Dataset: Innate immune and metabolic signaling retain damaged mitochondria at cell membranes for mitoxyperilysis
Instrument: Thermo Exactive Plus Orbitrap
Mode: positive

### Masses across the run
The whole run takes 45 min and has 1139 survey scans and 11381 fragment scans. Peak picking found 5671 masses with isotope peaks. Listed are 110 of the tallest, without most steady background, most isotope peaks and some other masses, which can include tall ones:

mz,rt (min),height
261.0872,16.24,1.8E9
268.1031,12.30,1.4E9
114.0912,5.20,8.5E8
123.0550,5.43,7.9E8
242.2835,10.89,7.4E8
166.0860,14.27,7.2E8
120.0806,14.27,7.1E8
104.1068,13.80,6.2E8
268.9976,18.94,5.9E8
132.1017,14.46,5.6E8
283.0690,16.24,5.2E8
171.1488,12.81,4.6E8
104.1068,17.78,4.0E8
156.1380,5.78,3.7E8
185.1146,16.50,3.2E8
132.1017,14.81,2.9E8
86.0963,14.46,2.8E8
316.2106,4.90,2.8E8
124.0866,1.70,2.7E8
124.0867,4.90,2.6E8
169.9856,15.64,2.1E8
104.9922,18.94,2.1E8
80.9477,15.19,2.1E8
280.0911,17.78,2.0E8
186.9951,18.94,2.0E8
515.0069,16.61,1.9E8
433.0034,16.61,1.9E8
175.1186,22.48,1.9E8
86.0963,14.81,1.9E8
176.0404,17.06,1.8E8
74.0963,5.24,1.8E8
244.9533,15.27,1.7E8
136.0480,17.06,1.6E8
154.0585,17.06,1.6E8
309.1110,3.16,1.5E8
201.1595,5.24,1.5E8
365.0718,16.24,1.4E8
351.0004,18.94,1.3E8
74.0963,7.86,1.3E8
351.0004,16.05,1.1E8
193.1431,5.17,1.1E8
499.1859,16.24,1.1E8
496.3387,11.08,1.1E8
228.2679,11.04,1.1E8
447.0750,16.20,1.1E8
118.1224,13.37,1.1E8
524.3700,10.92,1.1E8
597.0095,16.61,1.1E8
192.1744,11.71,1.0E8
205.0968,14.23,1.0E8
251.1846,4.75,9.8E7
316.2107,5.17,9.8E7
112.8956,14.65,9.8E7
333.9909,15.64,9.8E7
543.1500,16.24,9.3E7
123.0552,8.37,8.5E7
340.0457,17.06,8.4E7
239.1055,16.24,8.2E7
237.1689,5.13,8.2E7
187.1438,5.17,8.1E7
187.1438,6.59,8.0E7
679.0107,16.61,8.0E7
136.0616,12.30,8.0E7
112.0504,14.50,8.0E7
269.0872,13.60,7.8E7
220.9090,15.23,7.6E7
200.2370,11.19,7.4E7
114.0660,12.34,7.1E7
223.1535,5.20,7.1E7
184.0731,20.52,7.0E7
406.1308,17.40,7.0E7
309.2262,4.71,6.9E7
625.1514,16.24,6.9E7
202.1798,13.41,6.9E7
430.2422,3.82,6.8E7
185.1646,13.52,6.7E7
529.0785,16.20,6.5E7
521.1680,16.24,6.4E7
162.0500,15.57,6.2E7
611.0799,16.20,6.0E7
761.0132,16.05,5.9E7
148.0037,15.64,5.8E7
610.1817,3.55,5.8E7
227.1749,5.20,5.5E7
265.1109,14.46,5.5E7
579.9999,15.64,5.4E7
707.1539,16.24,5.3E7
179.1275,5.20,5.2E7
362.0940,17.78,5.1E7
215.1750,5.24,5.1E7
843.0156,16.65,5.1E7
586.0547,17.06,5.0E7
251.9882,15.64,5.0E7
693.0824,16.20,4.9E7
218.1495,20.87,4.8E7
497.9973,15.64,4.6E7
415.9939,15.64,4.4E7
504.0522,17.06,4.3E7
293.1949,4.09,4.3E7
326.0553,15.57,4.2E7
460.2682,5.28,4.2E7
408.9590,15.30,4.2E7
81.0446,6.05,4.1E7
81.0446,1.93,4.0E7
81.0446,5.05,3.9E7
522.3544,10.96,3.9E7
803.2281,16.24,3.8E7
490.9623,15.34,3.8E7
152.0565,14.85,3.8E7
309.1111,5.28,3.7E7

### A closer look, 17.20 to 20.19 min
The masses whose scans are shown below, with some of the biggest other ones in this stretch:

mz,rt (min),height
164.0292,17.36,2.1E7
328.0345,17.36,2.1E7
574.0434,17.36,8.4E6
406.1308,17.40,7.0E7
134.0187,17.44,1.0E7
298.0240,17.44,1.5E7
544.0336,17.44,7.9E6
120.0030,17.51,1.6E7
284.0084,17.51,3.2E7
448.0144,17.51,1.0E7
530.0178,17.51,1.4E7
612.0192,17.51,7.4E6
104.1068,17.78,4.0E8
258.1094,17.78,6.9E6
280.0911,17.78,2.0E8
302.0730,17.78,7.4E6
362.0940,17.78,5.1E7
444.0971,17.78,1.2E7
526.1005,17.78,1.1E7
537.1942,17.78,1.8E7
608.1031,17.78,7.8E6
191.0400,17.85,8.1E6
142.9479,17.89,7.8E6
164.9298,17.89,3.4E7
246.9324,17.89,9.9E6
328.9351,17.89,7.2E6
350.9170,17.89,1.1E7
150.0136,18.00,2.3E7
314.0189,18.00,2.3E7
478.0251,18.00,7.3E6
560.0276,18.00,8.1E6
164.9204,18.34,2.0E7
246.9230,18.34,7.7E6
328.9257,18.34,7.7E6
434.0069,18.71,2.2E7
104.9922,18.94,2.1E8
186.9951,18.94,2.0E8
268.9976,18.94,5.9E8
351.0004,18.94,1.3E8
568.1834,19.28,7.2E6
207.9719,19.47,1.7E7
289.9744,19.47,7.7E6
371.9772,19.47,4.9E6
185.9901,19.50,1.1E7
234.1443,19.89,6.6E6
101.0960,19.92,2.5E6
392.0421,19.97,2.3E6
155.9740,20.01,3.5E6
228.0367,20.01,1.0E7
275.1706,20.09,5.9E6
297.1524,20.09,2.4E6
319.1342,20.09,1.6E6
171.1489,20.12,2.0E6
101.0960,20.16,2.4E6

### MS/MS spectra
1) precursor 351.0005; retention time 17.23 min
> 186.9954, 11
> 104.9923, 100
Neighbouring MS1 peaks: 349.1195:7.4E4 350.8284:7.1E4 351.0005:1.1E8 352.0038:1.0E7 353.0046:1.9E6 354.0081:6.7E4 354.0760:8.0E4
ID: Reads as salt cluster ion (C8H12O8Na5+).

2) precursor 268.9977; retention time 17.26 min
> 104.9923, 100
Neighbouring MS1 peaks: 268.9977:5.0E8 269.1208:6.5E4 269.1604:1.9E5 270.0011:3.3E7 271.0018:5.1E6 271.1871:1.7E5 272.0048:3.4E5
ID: Reads as salt cluster ion (C6H9O6Na4+). This scan alone may not settle the call.

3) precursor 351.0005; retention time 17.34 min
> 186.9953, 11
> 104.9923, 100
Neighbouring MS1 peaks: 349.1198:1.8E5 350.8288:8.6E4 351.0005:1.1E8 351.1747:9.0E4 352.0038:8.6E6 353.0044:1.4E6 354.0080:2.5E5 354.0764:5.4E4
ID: Reads as salt cluster ion (C8H12O8Na5+).

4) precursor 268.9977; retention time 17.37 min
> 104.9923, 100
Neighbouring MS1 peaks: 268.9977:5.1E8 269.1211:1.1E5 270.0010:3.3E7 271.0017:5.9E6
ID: Reads as salt cluster ion (C6H9O6Na4+). This scan alone may not settle the call.

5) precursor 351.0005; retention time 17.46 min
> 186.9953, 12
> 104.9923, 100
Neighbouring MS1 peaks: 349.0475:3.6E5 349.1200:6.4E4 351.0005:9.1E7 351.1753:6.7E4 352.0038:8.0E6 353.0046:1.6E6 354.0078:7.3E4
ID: Reads as salt cluster ion (C8H12O8Na5+).

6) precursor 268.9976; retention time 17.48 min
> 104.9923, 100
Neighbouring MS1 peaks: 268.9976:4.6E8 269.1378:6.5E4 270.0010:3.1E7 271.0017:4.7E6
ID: Reads as salt cluster ion (C6H9O6Na4+). This scan alone may not settle the call.

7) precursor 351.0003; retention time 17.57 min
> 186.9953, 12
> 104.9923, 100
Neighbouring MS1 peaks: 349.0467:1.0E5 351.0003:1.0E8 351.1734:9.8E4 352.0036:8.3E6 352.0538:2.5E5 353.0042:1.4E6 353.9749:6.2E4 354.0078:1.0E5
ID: Reads as salt cluster ion (C8H12O8Na5+).

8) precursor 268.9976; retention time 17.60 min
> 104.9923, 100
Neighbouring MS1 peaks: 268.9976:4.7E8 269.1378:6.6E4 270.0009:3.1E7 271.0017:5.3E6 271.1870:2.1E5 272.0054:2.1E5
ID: Reads as salt cluster ion (C6H9O6Na4+). This scan alone may not settle the call.

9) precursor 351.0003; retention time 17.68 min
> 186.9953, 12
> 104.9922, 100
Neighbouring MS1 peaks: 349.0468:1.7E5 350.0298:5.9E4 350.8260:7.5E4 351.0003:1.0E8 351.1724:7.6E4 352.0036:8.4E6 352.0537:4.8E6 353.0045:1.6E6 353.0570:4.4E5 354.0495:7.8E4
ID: Reads as salt cluster ion (C8H12O8Na5+).

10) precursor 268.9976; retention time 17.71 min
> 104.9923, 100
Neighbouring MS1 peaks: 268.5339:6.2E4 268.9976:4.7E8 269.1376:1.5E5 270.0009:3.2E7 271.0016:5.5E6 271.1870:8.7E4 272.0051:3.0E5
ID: Reads as salt cluster ion (C6H9O6Na4+). This scan alone may not settle the call.

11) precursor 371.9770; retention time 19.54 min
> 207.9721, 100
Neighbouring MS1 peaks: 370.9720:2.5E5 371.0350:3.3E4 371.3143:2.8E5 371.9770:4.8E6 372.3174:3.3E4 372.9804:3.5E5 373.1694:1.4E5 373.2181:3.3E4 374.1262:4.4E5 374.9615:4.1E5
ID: Likely inorganic or metal-containing ion.

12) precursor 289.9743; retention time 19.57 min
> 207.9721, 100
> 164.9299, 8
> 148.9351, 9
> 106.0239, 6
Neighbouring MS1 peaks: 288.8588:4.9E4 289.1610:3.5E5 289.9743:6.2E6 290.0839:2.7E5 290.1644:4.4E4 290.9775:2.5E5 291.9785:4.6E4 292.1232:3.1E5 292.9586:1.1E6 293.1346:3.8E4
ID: Likely inorganic or metal-containing ion.

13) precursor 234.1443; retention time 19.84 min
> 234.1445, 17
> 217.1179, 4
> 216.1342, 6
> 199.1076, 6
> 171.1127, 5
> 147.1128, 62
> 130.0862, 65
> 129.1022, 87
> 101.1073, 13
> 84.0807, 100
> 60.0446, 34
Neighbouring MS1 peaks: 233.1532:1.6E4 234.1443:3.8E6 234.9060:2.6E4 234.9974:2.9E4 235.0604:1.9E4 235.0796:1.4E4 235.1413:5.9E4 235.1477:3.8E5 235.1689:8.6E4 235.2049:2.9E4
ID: [M+H]+ of C9H19N3O4; a weak lead is Seryl-lysine, NCCCCC(NC(=O)C(N)CO)C(=O)O or something close to it. Likely class: Carboxylic acids and derivatives.
Annotated peaks: 234.1445 = C9H20N3O4+ (precursor); 217.1179 = C9H17N2O4+ loss of NH3; 216.1342 = C9H18N3O3+ loss of H2O; 199.1076 = C9H15N2O3+ loss of H2O + NH3; 171.1127 = C8H15N2O2+ loss of CH5NO2; 147.1128 = C6H15N2O2+ loss of C3H5NO2; 130.0862 = C6H12NO2+ loss of C3H8N2O2; 129.1022 = C6H13N2O+ loss of C3H7NO3; 101.1073 = C5H13N2+ loss of C4H7NO4; 84.0807 = C5H10N+ loss of C4H10N2O4; 60.0446 = C2H6NO+ loss of C7H14N2O3
Candidates for C9H19N3O4 [M+H]+, with the chance of each: 0.46 Seryl-lysine, NCCCCC(NC(=O)C(N)CO)C(=O)O; 0.54 none of these

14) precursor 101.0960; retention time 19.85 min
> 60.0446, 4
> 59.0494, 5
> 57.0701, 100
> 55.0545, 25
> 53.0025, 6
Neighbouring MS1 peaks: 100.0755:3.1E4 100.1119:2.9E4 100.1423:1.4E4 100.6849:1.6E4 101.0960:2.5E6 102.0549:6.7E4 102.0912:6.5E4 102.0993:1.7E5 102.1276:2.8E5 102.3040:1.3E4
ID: C6H13O+; most likely C6H12O as [M+H]+. No structure assigned. Likely class: Organooxygen compounds.
Annotated peaks: 59.0494 = C3H7O+ loss of C3H6; 57.0701 = C4H9+ loss of C2H4O; 55.0545 = C4H7+ loss of C2H6O
Candidates, with the chance of each: 0.16 n-Butyl vinyl ether, C=COCCCC as [M+H]+; 0.04 2-Butoxyethanol, CCCCOCCO as [M+H-H2O]+; 0.04 1-ethenoxy-2-methylpropane, C=COCC(C)C as [M+H]+; 0.03 3-methylpentanal, CCC(C)CC=O as [M+H]+; 0.03 3,3-Dimethylbutyraldehyde, CC(C)(C)CC=O as [M+H]+; 0.70 none of these

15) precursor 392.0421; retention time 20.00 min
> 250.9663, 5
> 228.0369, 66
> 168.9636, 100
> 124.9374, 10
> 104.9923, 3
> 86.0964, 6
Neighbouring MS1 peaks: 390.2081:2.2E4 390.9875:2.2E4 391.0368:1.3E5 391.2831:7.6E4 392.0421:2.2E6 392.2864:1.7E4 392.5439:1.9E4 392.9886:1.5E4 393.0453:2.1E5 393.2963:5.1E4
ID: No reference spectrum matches. Formula: undetermined. Small ions: 86.0964 C5H12N+.

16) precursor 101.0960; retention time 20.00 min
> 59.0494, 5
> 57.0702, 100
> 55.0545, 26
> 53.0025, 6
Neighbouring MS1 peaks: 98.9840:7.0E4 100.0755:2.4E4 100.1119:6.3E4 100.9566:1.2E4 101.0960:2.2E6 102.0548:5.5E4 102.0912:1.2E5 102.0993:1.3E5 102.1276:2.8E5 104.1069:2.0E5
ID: C6H13O+; most likely C6H12O as [M+H]+. No structure assigned. Likely class: Organooxygen compounds.
Annotated peaks: 59.0494 = C3H7O+ loss of C3H6; 57.0702 = C4H9+ loss of C2H4O; 55.0545 = C4H7+ loss of C2H6O
Candidates, with the chance of each: 0.16 n-Butyl vinyl ether, C=COCCCC as [M+H]+; 0.04 2-Butoxyethanol, CCCCOCCO as [M+H-H2O]+; 0.04 1-ethenoxy-2-methylpropane, C=COCC(C)C as [M+H]+; 0.03 3-methylpentanal, CCC(C)CC=O as [M+H]+; 0.03 3,3-Dimethylbutyraldehyde, CC(C)(C)CC=O as [M+H]+; 0.70 none of these

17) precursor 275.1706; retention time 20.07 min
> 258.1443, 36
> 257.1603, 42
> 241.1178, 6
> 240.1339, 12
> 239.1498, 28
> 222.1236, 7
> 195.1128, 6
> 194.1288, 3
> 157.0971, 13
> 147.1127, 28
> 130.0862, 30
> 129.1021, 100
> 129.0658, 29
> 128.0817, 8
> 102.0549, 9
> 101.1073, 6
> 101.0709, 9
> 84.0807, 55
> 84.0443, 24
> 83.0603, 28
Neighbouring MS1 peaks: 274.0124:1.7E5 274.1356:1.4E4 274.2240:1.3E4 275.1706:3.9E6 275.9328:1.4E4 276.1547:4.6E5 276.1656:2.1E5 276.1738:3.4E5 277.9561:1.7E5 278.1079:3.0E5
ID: [M+H]+ of C11H22N4O4; a weak lead is Gln-Lys, NCCCCC(NC(=O)C(N)CCC(N)=O)C(=O)O or something close to it. Likely class: Carboxylic acids and derivatives.
Annotated peaks: 258.1443 = C11H20N3O4+ loss of NH3; 257.1603 = C11H21N4O3+ loss of H2O; 240.1339 = C11H18N3O3+ loss of H2O + NH3; 239.1498 = C11H19N4O2+ loss of 2 H2O; 222.1236 = C11H16N3O2+ loss of 2 H2O + NH3; 195.1128 = C10H15N2O2+; 157.0971 = C7H13N2O2+ loss of C4H10N2O2; 147.1127 = C6H15N2O2+ loss of C5H8N2O2; 130.0862 = C6H12NO2+ loss of C5H11N3O2; 129.1021 = C6H13N2O+ loss of C5H10N2O3; 129.0658 = C5H9N2O2+ loss of C6H14N2O2; 128.0817 = C5H10N3O+ loss of C6H13NO3; 102.0549 = C4H8NO2+ loss of C7H15N3O2; 101.1073 = C5H13N2+ loss of C6H10N2O4; 101.0709 = C4H9N2O+ loss of C7H14N2O3; 84.0807 = C5H10N+ loss of C6H13N3O4; 84.0443 = C4H6NO+ loss of C7H17N3O3; 83.0603 = C4H7N2+ loss of C7H16N2O4

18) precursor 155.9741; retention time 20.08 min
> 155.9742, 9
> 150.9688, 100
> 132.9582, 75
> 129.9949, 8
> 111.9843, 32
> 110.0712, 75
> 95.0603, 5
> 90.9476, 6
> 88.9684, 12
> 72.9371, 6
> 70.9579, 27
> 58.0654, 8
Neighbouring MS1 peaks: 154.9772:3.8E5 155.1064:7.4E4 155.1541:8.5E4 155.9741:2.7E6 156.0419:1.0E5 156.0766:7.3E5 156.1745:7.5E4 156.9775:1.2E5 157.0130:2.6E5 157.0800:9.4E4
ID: Likely inorganic or metal-containing ion.

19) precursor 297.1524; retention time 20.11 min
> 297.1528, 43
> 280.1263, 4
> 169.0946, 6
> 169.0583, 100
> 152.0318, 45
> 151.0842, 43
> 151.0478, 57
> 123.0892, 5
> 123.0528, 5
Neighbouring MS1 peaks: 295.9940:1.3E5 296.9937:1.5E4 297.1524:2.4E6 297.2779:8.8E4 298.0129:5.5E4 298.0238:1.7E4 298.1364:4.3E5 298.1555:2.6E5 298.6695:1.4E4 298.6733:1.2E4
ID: Comes out with scan 17, and together they fit one molecule, C11H22N4O4, as [M+H]+ there and [M+Na]+ here. Without that clue: [M+Na]+ of C11H22N4O4; a weak lead is Lys-Gln, NCCCCC(N)C(=O)NC(CCC(N)=O)C(=O)O or something close to it. Likely class: Carboxylic acids and derivatives.
Annotated peaks: 297.1528 = C11H22N4NaO4+ (precursor); 280.1263 = C11H19N3NaO4+ loss of NH3; 169.0946 = C6H14N2NaO2+ loss of C5H8N2O2; 169.0583 = C5H10N2NaO3+ loss of C6H12N2O; 152.0318 = C5H7NNaO3+ loss of C6H15N3O; 151.0842 = C6H12N2NaO+ loss of C5H10N2O3; 151.0478 = C5H8N2NaO2+ loss of C6H14N2O2; 123.0892 = C5H12N2Na+ loss of C6H10N2O4; 123.0528 = C4H8N2NaO+ loss of C7H14N2O3
Candidates for C11H22N4O4 [M+Na]+, with the chance of each: 0.46 Lys-Gln, NCCCCC(N)C(=O)NC(CCC(N)=O)C(=O)O; 0.54 none of these

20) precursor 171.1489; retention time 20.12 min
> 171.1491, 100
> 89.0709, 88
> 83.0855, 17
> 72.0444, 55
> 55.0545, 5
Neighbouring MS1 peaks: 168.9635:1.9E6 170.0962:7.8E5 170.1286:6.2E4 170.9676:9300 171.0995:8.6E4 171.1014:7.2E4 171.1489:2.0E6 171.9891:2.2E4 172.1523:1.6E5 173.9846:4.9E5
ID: C9H19N2O+; most likely C9H18N2O as [M+H]+. No structure assigned.
Annotated peaks: 171.1491 = C9H19N2O+ (precursor); 89.0709 = C3H9N2O+ loss of C6H10; 83.0855 = C6H11+ loss of C3H8N2O; 72.0444 = C3H6NO+ loss of C6H13N; 55.0545 = C4H7+ loss of C5H12N2O
Candidates for C9H18N2O [M+H]+, with the chance of each: 0.28 3-Cyclohexyl-1,1-dimethylurea, CN(C)C(=O)NC1CCCCC1; 0.72 none of these

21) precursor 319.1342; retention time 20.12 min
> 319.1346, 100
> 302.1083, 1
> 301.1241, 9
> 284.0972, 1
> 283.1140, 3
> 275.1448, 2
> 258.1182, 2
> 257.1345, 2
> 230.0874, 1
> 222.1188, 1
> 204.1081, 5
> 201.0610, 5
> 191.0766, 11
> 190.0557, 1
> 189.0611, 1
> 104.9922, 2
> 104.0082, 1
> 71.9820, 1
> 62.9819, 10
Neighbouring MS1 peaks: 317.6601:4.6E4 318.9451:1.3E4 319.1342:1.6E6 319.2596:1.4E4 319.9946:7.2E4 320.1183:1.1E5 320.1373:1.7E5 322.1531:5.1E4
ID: Appears at about the same time as scan 17, and the two masses fit one molecule, C11H22N4O4, as [M+H]+ there and [M+2Na-H]+ here. From this scan alone: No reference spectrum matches. Formula: undetermined. Neutral losses: H2O to 301.1241, H2O + NH3 to 284.0972, 2 H2O to 283.1140, CO2 to 275.1448.

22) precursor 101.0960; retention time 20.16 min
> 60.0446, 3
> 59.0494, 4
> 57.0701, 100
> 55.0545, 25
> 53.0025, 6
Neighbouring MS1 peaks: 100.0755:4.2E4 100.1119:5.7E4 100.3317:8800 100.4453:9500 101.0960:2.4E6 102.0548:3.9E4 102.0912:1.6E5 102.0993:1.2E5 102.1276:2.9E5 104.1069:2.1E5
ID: C6H13O+; most likely C6H12O as [M+H]+. No structure assigned. Likely class: Organooxygen compounds.
Annotated peaks: 59.0494 = C3H7O+ loss of C3H6; 57.0701 = C4H9+ loss of C2H4O; 55.0545 = C4H7+ loss of C2H6O
Candidates, with the chance of each: 0.16 n-Butyl vinyl ether, C=COCCCC as [M+H]+; 0.04 2-Butoxyethanol, CCCCOCCO as [M+H-H2O]+; 0.04 1-ethenoxy-2-methylpropane, C=COCC(C)C as [M+H]+; 0.03 3-methylpentanal, CCC(C)CC=O as [M+H]+; 0.03 3,3-Dimethylbutyraldehyde, CC(C)(C)CC=O as [M+H]+; 0.70 none of these

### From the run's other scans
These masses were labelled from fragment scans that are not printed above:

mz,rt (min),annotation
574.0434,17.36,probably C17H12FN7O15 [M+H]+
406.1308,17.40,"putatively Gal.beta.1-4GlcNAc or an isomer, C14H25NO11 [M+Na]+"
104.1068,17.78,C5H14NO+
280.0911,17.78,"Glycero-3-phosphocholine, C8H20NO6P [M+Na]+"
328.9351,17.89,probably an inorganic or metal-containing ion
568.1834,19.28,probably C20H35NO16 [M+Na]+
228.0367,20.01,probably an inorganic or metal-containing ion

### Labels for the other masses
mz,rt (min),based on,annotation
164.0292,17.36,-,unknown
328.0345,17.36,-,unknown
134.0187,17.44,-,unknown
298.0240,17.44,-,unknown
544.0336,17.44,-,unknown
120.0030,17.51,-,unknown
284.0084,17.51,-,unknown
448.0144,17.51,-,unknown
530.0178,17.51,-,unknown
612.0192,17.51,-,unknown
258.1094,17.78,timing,probably [M+H]+ of the molecule that gives 280.0911 (Glycero-3-phosphocholine)
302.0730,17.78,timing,probably [M+2Na-H]+ of the molecule that gives 280.0911 (Glycero-3-phosphocholine)
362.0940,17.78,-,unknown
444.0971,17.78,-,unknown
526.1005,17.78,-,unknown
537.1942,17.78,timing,probably [2M+Na]+ of the molecule that gives 280.0911 (Glycero-3-phosphocholine)
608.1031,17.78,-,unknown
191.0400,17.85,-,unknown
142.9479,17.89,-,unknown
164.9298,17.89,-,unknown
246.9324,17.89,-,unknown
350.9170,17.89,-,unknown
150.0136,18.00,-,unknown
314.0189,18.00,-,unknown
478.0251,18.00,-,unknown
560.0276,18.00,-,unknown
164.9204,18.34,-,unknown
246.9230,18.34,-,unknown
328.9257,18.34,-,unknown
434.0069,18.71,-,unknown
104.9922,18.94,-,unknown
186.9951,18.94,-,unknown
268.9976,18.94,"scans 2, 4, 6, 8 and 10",probably a salt cluster ion
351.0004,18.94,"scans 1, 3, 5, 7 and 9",probably a salt cluster ion
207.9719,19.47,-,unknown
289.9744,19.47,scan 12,probably an inorganic or metal-containing ion
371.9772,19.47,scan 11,probably an inorganic or metal-containing ion
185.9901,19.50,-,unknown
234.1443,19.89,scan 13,"tentatively Seryl-lysine or an isomer, C9H19N3O4 [M+H]+"
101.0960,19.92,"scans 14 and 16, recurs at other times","probably C6H12O [M+H]+ (perhaps background, or a peak's tail)"
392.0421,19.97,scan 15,unknown
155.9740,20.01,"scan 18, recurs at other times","probably an inorganic or metal-containing ion (perhaps background, or a peak's tail)"
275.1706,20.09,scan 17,"tentatively Gln-Lys or an isomer, C11H22N4O4 [M+H]+"
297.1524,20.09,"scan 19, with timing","tentatively Lys-Gln or an isomer, C11H22N4O4 [M+Na]+, though it may just be [M+Na]+ of the molecule that gives 275.1706 (tentatively Gln-Lys or an isomer)"
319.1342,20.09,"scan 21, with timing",probably [M+2Na-H]+ of the molecule that gives 275.1706 (tentatively Gln-Lys or an isomer)
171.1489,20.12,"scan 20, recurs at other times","probably C9H18N2O [M+H]+ (perhaps background, or a peak's tail)"
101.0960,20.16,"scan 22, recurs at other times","probably C6H12O [M+H]+ (perhaps background, or a peak's tail)"

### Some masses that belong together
- At 17.78 min, 4 masses probably come from one molecule, Glycero-3-phosphocholine (C8H20NO6P): 280.0911 [M+Na]+, 258.1094 [M+H]+, 302.0730 [M+2Na-H]+ and 537.1942 [2M+Na]+.
- At 20.09 min, 2 masses probably come from one molecule, tentatively Gln-Lys or an isomer (C11H22N4O4): 275.1706 [M+H]+ and 319.1342 [M+2Na-H]+.